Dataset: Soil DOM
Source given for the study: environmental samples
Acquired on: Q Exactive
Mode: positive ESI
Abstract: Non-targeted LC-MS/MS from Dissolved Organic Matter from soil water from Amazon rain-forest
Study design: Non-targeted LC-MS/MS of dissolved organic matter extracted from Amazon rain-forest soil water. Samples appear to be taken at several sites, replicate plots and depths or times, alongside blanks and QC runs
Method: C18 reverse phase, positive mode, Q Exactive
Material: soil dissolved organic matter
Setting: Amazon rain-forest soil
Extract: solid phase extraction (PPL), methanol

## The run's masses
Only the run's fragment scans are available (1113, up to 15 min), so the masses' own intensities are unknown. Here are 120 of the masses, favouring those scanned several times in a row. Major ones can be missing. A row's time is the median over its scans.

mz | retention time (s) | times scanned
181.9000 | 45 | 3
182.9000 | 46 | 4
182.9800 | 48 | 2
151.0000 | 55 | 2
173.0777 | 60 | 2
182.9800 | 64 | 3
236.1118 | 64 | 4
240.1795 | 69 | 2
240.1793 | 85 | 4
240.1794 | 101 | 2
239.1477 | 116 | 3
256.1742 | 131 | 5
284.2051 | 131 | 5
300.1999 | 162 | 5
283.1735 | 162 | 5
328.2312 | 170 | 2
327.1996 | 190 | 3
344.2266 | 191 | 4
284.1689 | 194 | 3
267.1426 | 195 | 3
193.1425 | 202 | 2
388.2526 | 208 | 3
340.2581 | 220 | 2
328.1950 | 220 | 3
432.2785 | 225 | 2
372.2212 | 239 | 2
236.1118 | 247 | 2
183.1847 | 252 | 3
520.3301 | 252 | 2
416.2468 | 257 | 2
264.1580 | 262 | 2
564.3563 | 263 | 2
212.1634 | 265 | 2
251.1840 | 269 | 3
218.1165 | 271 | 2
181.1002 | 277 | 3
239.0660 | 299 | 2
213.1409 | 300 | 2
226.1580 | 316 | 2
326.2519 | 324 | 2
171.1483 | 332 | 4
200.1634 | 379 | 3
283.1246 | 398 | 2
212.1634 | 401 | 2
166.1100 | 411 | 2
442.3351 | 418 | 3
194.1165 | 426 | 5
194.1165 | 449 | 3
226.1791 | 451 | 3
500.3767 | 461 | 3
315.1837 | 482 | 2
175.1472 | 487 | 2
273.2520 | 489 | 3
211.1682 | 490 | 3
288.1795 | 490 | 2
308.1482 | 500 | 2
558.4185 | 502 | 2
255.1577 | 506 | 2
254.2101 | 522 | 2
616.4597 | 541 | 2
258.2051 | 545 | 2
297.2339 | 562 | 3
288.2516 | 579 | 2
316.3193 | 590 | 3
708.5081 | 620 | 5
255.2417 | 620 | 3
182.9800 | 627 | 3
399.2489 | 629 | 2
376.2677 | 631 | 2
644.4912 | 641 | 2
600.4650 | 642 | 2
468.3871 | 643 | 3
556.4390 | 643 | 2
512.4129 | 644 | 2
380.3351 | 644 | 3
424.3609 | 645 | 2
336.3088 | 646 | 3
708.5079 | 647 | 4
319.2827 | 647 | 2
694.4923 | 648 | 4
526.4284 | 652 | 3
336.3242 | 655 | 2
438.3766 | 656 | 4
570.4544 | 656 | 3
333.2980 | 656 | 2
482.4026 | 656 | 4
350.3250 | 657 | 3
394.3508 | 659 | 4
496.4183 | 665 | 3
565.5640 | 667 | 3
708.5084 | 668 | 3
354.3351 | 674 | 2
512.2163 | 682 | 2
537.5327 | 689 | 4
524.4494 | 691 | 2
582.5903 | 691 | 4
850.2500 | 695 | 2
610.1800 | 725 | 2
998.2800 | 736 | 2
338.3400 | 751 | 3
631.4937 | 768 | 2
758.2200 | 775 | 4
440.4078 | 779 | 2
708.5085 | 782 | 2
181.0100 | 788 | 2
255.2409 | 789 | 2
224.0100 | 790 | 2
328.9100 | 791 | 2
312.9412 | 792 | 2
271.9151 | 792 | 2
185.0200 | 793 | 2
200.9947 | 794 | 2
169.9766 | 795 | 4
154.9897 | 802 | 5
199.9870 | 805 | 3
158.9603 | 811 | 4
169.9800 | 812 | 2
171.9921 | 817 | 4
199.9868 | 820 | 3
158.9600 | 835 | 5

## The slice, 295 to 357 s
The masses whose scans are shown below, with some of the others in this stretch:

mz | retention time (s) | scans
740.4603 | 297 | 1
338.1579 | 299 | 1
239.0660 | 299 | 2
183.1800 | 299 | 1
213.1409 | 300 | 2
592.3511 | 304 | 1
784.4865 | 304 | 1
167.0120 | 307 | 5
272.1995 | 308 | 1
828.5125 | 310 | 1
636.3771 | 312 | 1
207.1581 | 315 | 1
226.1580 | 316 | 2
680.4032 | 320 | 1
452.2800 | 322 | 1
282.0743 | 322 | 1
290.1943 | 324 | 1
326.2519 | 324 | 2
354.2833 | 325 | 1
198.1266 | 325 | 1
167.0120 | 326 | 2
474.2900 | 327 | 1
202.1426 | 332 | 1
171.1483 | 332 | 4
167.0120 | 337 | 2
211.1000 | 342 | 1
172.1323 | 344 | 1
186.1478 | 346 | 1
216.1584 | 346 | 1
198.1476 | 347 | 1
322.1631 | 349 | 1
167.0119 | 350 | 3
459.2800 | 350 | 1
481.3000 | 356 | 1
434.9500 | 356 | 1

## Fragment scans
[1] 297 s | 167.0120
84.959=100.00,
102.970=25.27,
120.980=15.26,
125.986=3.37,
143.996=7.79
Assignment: Reads as inorganic or metal-containing ion.

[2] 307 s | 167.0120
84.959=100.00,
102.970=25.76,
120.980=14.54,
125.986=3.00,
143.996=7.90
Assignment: Reads as inorganic or metal-containing ion.

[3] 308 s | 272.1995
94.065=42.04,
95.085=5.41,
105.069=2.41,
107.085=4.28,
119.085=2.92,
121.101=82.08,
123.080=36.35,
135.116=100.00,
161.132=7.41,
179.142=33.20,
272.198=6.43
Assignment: Ion formula C18H26NO+; adduct and structure open.
Peaks: 94.065 C6H8N+ loss of C12H18O; 95.085 C7H11+ loss of C11H15NO; 107.085 C8H11+ loss of C10H15NO; 121.101 C9H13+ loss of C9H13NO; 123.080 C8H11O+ loss of C10H15N; 135.116 C10H15+ loss of C8H11NO; 161.132 C12H17+ loss of C6H9NO; 179.142 C12H19O+ loss of C6H7N; 272.198 C18H26NO+ (precursor)

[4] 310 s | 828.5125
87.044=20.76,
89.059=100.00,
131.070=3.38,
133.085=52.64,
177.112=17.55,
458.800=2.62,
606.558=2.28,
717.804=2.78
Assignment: Tentatively OCCOCCOCCOCCOCCOCCOCCOCCOCCOCCOCCOCCOCCOCCOCCOCCOCCOCCO (C36H74O19, [M+NH4]+). Likely class: Organooxygen compounds.
Structure candidates for C36H74O19 [M+NH4]+, most likely first: OCCOCCOCCOCCOCCOCCOCCOCCOCCOCCOCCOCCOCCOCCOCCOCCOCCOCCO (70%); none of these (30%)
Peaks: 87.044 C4H7O2+; 89.059 C4H9O2+; 133.085 C6H13O3+; 177.112 C8H17O4+

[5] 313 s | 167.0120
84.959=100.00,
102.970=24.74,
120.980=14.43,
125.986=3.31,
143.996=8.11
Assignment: Reads as inorganic or metal-containing ion.

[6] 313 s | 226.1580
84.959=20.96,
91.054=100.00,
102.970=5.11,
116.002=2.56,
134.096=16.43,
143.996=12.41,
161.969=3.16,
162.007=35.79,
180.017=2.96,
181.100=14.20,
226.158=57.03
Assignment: Ion formula C16H20N+; adduct and structure open. Likely class: Benzene and substituted derivatives.
Peaks: 91.054 C7H7+ loss of C9H13N; 134.096 C9H12N+ loss of C7H8; 181.100 C14H13+ loss of C2H7N; 226.158 C16H20N+ (precursor)

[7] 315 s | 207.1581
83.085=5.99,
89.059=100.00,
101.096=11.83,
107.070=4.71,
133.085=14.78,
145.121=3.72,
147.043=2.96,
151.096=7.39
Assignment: C10H22O4, seen as [M+H]+; assigned to Triethylene glycol monobutyl ether, CCCCOCCOCCOCCO. Likely class: Organooxygen compounds.
Structure candidates for C10H22O4 [M+H]+, most likely first: Triethylene glycol monobutyl ether, CCCCOCCOCCOCCO (98%); none of these (2%)
Peaks: 83.085 C6H11+; 89.059 C4H9O2+ (piece *CCOCCO); 101.096 C6H13O+ (piece *CCOCCCC); 107.070 C4H11O3+ (piece *OCCOCCO); 133.085 C6H13O3+ (piece *CCOCCOCCO); 151.096 C6H15O4+ (piece *OCCOCCOCCO)

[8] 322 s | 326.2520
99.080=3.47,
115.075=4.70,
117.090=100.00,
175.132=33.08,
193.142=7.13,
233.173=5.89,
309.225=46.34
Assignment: Tentatively PPG (5), CC(O)COC(C)COC(C)COC(C)COC(C)CO or a related isomer (C15H32O6, [M+NH4]+).
Structure candidates for C15H32O6 [M+NH4]+, most likely first: PPG (5), CC(O)COC(C)COC(C)COC(C)COC(C)CO (33%); OCCCOCCCOCCCOCCCOCCCO (22%); CC(O)COCC(C)OCC(C)OCC(C)OCC(C)O (in silico) (6%); CC(O)COC(C)COCC(C)OCC(C)OCC(C)O (4%); CC(O)COCC(C)OC(C)COCC(C)OC(C)CO (3%); none of these (32%)
Peaks: 115.075 C6H11O2+; 117.090 C6H13O2+; 175.132 C9H19O3+; 193.142 C9H21O4+ loss of C6H15NO2; 233.173 C12H25O4+; 309.225 C15H33O6+ loss of NH3

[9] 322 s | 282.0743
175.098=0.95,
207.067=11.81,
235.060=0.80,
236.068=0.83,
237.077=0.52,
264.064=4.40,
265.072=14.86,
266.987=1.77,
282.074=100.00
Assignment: Likely formula C16H11NO4 ([M+H]+, ion C16H12NO4+).
Peaks: 207.067 C14H9NO+•; 264.064 C16H10NO3+ loss of H2O; 265.072 C16H11NO3+•; 282.074 C16H12NO4+ (precursor)

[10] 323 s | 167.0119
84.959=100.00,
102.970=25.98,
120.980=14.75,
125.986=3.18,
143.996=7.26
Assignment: Reads as inorganic or metal-containing ion.

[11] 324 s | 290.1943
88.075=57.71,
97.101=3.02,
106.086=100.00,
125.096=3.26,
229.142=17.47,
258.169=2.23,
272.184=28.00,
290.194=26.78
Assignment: Likely formula C14H27NO5 ([M+H]+, ion C14H28NO5+).
Structure candidates for C14H27NO5 [M+H]+, most likely first: O=C(O)CCCCCCCCC(=O)OCCNCCO (in silico) (11%); none of these (89%)
Peaks: 88.075 C4H10NO+; 106.086 C4H12NO2+ loss of C10H16O3; 229.142 C12H21O4+ loss of C2H7NO; 272.184 C14H26NO4+ loss of H2O; 290.194 C14H28NO5+ (precursor)

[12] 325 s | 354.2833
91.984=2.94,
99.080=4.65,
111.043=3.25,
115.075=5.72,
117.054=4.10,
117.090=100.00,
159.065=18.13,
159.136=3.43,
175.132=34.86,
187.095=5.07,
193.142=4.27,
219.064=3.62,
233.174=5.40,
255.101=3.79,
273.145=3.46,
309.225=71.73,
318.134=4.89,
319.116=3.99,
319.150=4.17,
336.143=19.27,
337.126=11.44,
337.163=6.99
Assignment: Likely formula C17H36O6 ([M+NH4]+, ion C17H40NO6+).
Structure candidates for C17H36O6 [M+NH4]+, most likely first: CCOCC(C)OCC(C)OCC(C)OCC(C)OCC(C)O (43%); CCOC(C)COC(C)COC(C)COC(C)COC(C)CO (11%); CCOCCCOCCCOCCCOCCCOCCCO (in silico) (3%); none of these (43%)
Peaks: 99.080 C6H11O+; 115.075 C6H11O2+; 117.054 C5H9O3+; 117.090 C6H13O2+; 159.065 C7H11O4+; 175.132 C9H19O3+; 187.095 C9H15O4+; 193.142 C9H21O4+ loss of C8H19NO2; 309.225 C15H33O6+ loss of C2H7N

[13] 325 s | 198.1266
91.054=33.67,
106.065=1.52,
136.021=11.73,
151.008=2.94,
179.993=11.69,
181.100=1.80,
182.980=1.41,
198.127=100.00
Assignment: Ion formula C14H16N+; adduct and structure open.
Peaks: 91.054 C7H7+ loss of C7H9N; 106.065 C7H8N+ loss of C7H8; 181.100 C14H13+ loss of NH3; 198.127 C14H16N+ (precursor)

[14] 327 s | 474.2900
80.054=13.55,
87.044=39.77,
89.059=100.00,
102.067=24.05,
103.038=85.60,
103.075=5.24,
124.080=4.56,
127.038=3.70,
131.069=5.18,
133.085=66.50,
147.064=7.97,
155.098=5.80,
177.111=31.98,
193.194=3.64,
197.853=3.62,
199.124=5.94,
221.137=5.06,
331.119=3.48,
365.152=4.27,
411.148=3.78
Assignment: Likely formula C20H40O11 ([M+NH4]+, ion C20H44NO11+).
Peaks: 87.044 C4H7O2+; 89.059 C4H9O2+; 103.038 C4H7O3+; 103.075 C5H11O2+; 131.069 C6H11O3+; 133.085 C6H13O3+; 147.064 C6H11O4+; 177.111 C8H17O4+; 221.137 C10H21O5+

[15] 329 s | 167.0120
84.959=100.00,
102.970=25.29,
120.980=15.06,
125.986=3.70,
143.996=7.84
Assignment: Reads as inorganic or metal-containing ion.

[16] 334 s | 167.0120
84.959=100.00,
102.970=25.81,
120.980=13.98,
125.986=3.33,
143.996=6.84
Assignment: Reads as inorganic or metal-containing ion.

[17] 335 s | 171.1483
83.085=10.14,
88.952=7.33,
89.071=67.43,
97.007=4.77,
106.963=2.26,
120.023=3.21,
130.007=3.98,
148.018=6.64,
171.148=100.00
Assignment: Likely formula C9H18N2O ([M+H]+, ion C9H19N2O+). This scan alone may not settle the call.
Peaks: 83.085 C6H11+ loss of C3H8N2O; 89.071 C3H9N2O+ loss of C6H10; 171.148 C9H19N2O+ (precursor)

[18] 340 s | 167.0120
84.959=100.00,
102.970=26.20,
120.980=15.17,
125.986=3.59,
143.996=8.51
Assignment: Reads as inorganic or metal-containing ion.

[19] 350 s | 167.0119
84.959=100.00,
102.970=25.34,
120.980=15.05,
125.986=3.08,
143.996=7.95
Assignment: Reads as inorganic or metal-containing ion.

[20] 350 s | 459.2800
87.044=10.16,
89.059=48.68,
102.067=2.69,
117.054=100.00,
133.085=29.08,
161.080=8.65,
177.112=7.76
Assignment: Tentatively decaethylene glycol, OCCOCCOCCOCCOCCOCCOCCOCCOCCOCCO (C20H42O11, [M+H]+). Likely class: Organooxygen compounds.
Structure candidates for C20H42O11 [M+H]+, most likely first: decaethylene glycol, OCCOCCOCCOCCOCCOCCOCCOCCOCCOCCO (64%); none of these (36%)
Peaks: 87.044 C4H7O2+; 89.059 C4H9O2+; 117.054 C5H9O3+; 133.085 C6H13O3+; 161.080 C7H13O4+; 177.112 C8H17O4+

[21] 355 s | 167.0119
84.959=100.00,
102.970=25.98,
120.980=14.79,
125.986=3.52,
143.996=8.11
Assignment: Reads as inorganic or metal-containing ion.

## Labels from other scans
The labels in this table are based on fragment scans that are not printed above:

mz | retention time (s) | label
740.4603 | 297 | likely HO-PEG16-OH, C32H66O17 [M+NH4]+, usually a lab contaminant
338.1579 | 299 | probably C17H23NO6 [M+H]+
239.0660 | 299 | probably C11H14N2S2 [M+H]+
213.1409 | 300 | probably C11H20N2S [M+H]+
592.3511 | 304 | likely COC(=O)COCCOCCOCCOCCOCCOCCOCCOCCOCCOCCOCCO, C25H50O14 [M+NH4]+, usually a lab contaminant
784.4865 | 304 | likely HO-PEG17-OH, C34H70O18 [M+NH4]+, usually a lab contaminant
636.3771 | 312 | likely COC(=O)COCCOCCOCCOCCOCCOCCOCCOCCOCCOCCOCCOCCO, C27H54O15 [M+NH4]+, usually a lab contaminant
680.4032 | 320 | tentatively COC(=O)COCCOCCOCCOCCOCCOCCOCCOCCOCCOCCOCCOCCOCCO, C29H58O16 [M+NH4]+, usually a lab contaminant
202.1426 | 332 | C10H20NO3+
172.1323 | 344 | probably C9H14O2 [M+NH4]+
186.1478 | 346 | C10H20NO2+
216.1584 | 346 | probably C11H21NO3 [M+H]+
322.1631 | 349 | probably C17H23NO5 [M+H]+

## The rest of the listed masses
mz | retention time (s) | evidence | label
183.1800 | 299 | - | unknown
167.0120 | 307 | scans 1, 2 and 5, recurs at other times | probably an inorganic or metal-containing ion (perhaps background, or a peak's tail)
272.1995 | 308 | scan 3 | C18H26NO+
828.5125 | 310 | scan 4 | tentatively OCCOCCOCCOCCOCCOCCOCCOCCOCCOCCOCCOCCOCCOCCOCCOCCOCCOCCO, C36H74O19 [M+NH4]+, usually a lab contaminant
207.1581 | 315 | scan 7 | Triethylene glycol monobutyl ether, C10H22O4 [M+H]+, usually a lab contaminant
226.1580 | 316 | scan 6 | C16H20N+
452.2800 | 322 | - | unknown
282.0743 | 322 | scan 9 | probably C16H11NO4 [M+H]+
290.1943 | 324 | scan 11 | probably C14H27NO5 [M+H]+
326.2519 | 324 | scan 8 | tentatively PPG (5) or an isomer, C15H32O6 [M+NH4]+, usually a lab contaminant
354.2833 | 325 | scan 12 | probably C17H36O6 [M+NH4]+
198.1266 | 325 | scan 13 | C14H16N+
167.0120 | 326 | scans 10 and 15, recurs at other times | probably an inorganic or metal-containing ion (perhaps background, or a peak's tail)
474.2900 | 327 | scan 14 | probably C20H40O11 [M+NH4]+
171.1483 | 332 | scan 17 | probably C9H18N2O [M+H]+
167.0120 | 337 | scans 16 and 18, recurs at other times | probably an inorganic or metal-containing ion (perhaps background, or a peak's tail)
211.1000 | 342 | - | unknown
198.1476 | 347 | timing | probably [M+H-H2O]+ of the molecule that gives 216.1584 (C11H21NO3)
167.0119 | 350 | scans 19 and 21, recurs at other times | probably an inorganic or metal-containing ion (perhaps background, or a peak's tail)
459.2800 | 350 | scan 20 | tentatively decaethylene glycol, C20H42O11 [M+H]+, usually a lab contaminant
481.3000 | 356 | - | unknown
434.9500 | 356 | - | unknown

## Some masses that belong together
- At 346 s, 2 masses probably come from one molecule, C11H21NO3: 216.1584 [M+H]+ and 198.1476 [M+H-H2O]+.